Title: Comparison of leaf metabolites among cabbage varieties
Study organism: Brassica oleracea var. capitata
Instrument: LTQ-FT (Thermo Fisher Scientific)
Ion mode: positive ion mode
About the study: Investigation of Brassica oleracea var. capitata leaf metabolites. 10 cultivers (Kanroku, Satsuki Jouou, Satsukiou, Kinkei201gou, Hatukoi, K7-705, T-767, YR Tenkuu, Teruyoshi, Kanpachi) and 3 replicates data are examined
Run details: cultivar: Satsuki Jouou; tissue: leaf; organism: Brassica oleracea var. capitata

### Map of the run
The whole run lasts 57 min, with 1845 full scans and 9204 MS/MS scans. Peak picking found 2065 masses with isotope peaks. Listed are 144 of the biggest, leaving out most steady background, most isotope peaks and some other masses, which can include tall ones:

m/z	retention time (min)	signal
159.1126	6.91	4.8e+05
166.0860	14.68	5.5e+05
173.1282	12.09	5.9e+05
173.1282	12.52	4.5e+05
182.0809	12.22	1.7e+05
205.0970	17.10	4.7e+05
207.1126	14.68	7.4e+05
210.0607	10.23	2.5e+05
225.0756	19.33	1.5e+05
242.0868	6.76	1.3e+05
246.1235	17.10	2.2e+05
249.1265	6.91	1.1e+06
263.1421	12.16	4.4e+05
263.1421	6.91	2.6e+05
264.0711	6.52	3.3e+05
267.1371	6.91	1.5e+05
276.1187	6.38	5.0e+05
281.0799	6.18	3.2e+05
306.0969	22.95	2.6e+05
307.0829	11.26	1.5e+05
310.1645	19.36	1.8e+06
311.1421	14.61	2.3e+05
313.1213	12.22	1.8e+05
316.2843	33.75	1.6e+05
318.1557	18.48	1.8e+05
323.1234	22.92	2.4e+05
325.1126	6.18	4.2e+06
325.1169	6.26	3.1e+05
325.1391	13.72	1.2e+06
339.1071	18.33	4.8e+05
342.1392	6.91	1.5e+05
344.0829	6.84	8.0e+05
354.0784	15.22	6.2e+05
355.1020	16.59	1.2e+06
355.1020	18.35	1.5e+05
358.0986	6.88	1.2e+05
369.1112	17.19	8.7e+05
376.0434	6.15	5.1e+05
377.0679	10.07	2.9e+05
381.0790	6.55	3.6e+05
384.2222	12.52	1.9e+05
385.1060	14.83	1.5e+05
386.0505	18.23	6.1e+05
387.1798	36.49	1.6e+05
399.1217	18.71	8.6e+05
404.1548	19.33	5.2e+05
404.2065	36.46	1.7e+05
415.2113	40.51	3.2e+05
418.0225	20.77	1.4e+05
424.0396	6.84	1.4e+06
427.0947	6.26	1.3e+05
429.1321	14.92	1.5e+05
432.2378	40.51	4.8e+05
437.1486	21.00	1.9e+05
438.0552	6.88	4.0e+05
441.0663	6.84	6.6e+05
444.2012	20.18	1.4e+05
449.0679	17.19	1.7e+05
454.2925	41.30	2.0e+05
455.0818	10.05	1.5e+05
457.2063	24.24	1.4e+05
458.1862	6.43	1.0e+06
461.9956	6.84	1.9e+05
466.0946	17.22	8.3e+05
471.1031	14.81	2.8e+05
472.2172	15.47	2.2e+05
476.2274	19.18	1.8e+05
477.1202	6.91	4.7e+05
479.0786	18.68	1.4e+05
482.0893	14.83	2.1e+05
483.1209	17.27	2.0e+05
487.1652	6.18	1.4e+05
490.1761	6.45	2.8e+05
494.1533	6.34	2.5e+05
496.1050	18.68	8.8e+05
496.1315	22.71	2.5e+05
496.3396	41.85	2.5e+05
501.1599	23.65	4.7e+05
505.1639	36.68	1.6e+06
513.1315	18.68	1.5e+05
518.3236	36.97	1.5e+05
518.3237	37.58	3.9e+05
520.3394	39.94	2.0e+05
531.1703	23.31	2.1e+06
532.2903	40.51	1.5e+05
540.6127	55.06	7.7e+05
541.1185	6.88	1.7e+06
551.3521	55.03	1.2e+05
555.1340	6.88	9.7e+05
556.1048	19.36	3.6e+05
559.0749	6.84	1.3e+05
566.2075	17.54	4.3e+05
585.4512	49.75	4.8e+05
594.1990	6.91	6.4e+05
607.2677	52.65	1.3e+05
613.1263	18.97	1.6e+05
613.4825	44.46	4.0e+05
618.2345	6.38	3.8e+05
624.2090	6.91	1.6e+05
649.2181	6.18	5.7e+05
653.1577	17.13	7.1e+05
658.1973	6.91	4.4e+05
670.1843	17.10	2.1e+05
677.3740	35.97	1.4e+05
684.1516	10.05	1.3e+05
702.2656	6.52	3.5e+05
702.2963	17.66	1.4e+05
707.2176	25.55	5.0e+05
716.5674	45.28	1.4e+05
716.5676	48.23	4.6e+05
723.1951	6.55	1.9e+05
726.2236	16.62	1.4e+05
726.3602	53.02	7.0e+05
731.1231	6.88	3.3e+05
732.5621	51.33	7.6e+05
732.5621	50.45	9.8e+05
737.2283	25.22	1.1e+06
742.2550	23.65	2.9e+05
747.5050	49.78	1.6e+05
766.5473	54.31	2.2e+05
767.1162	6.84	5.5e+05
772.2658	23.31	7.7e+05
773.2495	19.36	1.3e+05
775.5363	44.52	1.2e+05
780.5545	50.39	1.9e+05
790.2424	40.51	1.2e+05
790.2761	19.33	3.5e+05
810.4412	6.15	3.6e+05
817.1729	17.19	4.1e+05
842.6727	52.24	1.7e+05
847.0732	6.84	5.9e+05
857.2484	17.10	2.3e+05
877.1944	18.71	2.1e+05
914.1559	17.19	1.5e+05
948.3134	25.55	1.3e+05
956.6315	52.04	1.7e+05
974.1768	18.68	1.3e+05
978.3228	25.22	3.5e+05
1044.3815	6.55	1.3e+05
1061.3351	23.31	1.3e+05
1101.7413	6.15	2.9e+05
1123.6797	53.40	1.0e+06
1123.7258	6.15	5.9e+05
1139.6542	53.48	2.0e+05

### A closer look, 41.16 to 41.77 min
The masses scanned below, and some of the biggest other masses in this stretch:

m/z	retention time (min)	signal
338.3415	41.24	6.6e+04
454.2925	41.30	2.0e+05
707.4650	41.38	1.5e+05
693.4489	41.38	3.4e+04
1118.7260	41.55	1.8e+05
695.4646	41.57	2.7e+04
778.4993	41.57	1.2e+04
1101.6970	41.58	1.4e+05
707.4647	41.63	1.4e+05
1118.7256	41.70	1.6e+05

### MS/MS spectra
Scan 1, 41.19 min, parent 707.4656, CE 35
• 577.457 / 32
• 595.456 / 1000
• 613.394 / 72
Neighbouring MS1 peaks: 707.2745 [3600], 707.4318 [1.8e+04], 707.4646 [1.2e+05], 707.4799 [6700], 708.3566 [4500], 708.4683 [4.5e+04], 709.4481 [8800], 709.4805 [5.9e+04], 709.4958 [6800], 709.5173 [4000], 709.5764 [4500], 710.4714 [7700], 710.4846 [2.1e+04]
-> Tentative composition C38H69NaO8P+. Another ion of the same compound would help confirm this.

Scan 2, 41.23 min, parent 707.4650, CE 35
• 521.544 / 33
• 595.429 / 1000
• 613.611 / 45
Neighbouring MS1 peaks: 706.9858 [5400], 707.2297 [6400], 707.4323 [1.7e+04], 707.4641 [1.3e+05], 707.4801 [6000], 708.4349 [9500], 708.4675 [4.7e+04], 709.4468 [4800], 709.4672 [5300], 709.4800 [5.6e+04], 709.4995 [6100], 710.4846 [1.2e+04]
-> A weak lead: PA 35:3, C38H69O8P, [M+Na]+. Another ion of the same compound would help confirm this.

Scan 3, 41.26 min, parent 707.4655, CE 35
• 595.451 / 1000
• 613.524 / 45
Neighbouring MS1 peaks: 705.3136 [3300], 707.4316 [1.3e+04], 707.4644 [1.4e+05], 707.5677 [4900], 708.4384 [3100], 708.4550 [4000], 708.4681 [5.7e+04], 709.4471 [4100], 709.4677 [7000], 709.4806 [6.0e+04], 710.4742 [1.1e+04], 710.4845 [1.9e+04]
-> A weak lead: PA 35:3, C38H69O8P, [M+Na]+. Another ion of the same compound would help confirm this.

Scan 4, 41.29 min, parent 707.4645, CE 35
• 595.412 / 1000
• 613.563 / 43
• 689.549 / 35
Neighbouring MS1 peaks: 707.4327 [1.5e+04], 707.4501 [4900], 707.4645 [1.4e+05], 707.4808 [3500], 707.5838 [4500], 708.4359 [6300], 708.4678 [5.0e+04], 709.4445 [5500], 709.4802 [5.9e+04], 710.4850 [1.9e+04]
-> A weak lead: PA 35:3, C38H69O8P, [M+Na]+. Another ion of the same compound would help confirm this.

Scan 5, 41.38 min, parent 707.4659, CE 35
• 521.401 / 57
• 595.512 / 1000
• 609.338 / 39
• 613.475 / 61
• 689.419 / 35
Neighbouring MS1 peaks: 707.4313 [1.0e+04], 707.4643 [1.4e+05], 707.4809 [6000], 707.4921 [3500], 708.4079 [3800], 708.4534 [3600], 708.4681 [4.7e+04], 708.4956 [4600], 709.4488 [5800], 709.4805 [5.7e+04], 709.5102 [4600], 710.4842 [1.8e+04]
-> Tentative composition C38H69NaO8P+. Another ion of the same compound would help confirm this. Some main peaks are unassigned, so the spectrum may be mixed.

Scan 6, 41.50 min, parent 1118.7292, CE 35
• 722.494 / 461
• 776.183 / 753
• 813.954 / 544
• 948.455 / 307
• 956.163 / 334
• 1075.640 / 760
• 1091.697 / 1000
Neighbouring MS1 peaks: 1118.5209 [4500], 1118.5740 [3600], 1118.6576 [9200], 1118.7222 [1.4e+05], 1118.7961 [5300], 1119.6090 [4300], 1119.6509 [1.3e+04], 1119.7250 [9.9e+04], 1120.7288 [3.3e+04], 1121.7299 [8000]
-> Tentative composition C60H96N9O11+. Another ion of the same compound would help confirm this. Some main peaks are unassigned, so the spectrum may be mixed.

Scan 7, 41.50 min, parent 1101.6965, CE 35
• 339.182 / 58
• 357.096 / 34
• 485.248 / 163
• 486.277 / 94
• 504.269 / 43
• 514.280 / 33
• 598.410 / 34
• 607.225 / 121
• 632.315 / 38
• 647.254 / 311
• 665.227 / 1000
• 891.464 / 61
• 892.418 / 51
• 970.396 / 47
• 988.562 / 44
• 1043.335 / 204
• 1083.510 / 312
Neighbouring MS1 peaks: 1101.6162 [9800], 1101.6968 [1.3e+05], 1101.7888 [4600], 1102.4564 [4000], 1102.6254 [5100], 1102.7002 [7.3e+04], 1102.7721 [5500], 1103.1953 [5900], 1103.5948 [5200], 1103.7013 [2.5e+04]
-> Tentatively Aureobasidin A, CCC(C)C1NC(=O)C2CCCN2C(=O)C(Cc2ccccc2)N(C)C(=O)C(Cc2ccccc2)NC(=O)C(C(C)C)N(C)C(=O)C(C(C)CC)OC(=O)C(C(C)(C)O)N(C)C(=O)C(CC(C)C)NC(=O)C(C(C)C)N(C)C1=O or a related isomer (C60H92N8O11, [M+H]+). This scan alone may not settle the call.
Peak assignments: 665.227 C30H33N8O10+; 891.464 C45H63N8O11+

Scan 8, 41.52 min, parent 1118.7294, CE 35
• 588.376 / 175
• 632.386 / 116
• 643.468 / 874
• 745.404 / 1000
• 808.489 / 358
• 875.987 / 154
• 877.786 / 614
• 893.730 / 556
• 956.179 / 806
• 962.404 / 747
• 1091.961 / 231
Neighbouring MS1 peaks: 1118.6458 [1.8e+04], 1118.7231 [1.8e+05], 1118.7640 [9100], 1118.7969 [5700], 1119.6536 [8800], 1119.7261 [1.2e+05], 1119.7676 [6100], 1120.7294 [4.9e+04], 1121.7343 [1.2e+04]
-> Tentative composition C60H96N9O11+. Another ion of the same compound would help confirm this.

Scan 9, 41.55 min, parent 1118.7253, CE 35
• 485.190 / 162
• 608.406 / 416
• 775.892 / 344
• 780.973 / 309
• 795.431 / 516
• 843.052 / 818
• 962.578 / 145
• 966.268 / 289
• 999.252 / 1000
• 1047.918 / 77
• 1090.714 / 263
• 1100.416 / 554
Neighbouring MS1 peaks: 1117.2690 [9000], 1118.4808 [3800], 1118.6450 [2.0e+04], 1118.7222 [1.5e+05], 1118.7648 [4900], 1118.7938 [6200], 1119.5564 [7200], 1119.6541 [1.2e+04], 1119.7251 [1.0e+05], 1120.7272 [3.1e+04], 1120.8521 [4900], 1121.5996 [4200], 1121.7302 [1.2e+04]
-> Tentative composition C60H96N9O11+. Another ion of the same compound would help confirm this. Some main peaks are unassigned, so the spectrum may be mixed.

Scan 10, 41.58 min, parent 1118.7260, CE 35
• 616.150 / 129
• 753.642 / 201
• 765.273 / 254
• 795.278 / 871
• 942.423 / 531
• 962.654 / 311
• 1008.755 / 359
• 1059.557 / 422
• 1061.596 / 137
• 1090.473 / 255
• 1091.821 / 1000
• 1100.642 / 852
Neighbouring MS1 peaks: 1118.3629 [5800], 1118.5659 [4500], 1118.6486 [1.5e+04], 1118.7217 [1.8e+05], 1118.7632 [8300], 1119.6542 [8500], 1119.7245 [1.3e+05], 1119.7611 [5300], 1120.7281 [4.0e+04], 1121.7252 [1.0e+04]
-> Tentative composition C60H96N9O11+. Another ion of the same compound would help confirm this. Some main peaks are unassigned, so the spectrum may be mixed.

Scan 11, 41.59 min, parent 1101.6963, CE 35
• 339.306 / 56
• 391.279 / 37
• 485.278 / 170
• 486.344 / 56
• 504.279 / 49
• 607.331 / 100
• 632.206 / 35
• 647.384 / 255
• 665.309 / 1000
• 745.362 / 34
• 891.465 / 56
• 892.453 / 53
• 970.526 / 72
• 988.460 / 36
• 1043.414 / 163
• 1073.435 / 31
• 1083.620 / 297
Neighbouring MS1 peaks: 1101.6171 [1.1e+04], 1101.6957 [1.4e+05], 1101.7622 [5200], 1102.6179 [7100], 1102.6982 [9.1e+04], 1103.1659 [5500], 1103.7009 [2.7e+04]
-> Tentatively Aureobasidin A, CCC(C)C1NC(=O)C2CCCN2C(=O)C(Cc2ccccc2)N(C)C(=O)C(Cc2ccccc2)NC(=O)C(C(C)C)N(C)C(=O)C(C(C)CC)OC(=O)C(C(C)(C)O)N(C)C(=O)C(CC(C)C)NC(=O)C(C(C)C)N(C)C1=O or a related isomer (C60H92N8O11, [M+H]+).
Peak assignments: 339.306 C25H39+; 891.465 C45H63N8O11+

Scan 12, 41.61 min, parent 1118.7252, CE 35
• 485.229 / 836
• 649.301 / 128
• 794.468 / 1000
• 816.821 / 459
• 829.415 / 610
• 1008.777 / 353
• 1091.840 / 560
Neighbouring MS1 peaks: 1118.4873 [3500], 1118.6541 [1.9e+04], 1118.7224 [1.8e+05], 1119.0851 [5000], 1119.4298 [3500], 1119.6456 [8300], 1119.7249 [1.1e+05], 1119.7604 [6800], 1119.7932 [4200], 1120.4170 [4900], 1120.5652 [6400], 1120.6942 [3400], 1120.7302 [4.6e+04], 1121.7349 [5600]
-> Tentative composition C60H96N9O11+. Another ion of the same compound would help confirm this.

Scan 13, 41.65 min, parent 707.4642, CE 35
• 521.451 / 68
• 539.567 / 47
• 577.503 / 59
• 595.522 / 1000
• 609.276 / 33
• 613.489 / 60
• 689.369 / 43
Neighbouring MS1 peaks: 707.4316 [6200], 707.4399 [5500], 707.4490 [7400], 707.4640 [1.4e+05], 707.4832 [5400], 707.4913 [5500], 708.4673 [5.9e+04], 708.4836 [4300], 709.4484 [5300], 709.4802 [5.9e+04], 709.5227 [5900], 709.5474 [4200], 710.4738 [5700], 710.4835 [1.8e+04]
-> Tentative composition C38H69NaO8P+. Another ion of the same compound would help confirm this. Some main peaks are unassigned, so the spectrum may be mixed.

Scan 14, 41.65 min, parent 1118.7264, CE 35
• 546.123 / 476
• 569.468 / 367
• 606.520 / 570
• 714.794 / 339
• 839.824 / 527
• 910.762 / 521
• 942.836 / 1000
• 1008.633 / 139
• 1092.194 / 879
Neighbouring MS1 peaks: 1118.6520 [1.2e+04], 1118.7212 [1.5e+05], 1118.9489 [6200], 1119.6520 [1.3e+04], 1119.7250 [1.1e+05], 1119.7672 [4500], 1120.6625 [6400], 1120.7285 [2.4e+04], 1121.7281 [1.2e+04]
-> Tentative composition C60H96N9O11+. Another ion of the same compound would help confirm this. Some main peaks are unassigned, so the spectrum may be mixed.

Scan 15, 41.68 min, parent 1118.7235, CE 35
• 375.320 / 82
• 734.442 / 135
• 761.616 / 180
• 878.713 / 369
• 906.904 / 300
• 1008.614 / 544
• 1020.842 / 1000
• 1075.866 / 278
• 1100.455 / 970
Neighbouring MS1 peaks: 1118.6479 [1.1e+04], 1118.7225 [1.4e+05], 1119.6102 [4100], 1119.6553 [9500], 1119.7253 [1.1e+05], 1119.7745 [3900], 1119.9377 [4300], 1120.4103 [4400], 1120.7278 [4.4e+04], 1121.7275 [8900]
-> Tentative composition C60H96N9O11+. Another ion of the same compound would help confirm this. Some main peaks are unassigned, so the spectrum may be mixed.

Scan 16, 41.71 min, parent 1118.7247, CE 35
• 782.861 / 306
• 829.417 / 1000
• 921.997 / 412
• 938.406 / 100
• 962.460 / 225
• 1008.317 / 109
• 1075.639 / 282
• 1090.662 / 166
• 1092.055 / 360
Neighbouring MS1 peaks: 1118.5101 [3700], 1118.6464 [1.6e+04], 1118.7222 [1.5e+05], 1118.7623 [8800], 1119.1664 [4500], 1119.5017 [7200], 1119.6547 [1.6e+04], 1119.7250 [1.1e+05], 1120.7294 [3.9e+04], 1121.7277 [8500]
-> Tentative composition C60H96N9O11+. Another ion of the same compound would help confirm this. Some main peaks are unassigned, so the spectrum may be mixed.

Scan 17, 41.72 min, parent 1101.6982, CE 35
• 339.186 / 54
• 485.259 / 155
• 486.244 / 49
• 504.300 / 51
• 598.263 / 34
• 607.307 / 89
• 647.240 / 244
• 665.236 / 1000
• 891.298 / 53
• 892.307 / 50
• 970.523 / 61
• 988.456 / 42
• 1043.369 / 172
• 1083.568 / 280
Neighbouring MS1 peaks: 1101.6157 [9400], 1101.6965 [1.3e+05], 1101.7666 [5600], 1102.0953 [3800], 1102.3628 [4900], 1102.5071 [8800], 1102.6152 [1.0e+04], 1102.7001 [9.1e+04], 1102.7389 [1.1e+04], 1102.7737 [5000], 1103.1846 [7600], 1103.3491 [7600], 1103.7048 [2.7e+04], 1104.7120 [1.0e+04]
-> Tentatively Aureobasidin A, CCC(C)C1NC(=O)C2CCCN2C(=O)C(Cc2ccccc2)N(C)C(=O)C(Cc2ccccc2)NC(=O)C(C(C)C)N(C)C(=O)C(C(C)CC)OC(=O)C(C(C)(C)O)N(C)C(=O)C(CC(C)C)NC(=O)C(C(C)C)N(C)C1=O or a related isomer (C60H92N8O11, [M+H]+). This scan alone may not settle the call.
Peak assignments: 665.236 C30H33N8O10+

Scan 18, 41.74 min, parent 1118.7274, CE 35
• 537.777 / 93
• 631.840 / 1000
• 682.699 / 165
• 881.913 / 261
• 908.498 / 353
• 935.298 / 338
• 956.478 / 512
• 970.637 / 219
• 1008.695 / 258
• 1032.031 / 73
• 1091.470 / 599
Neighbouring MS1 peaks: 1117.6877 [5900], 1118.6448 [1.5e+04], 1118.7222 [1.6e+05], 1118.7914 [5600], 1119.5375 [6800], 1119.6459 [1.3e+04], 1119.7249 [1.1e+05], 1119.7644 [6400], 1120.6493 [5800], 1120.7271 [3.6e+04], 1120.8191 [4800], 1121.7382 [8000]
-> Tentative composition C60H96N9O11+. Another ion of the same compound would help confirm this. Some main peaks are unassigned, so the spectrum may be mixed.

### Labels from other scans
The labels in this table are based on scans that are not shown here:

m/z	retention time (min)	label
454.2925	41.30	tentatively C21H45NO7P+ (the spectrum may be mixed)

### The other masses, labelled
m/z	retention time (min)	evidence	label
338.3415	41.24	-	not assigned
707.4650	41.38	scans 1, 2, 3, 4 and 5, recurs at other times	tentatively PA 35:3, C38H69O8P [M+Na]+ (perhaps background, or a peak's tail)
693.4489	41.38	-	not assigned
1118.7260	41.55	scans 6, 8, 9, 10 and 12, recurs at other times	tentatively C60H96N9O11+ (the spectrum may be mixed) (perhaps background, or a peak's tail)
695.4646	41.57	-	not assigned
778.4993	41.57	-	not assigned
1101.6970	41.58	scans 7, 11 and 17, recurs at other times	tentatively Aureobasidin A or an isomer, C60H92N8O11 [M+H]+ (perhaps background, or a peak's tail)
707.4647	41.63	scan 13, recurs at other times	tentatively C38H69NaO8P+ (the spectrum may be mixed) (perhaps background, or a peak's tail)
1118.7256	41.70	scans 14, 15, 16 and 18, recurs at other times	tentatively C60H96N9O11+ (the spectrum may be mixed) (perhaps background, or a peak's tail)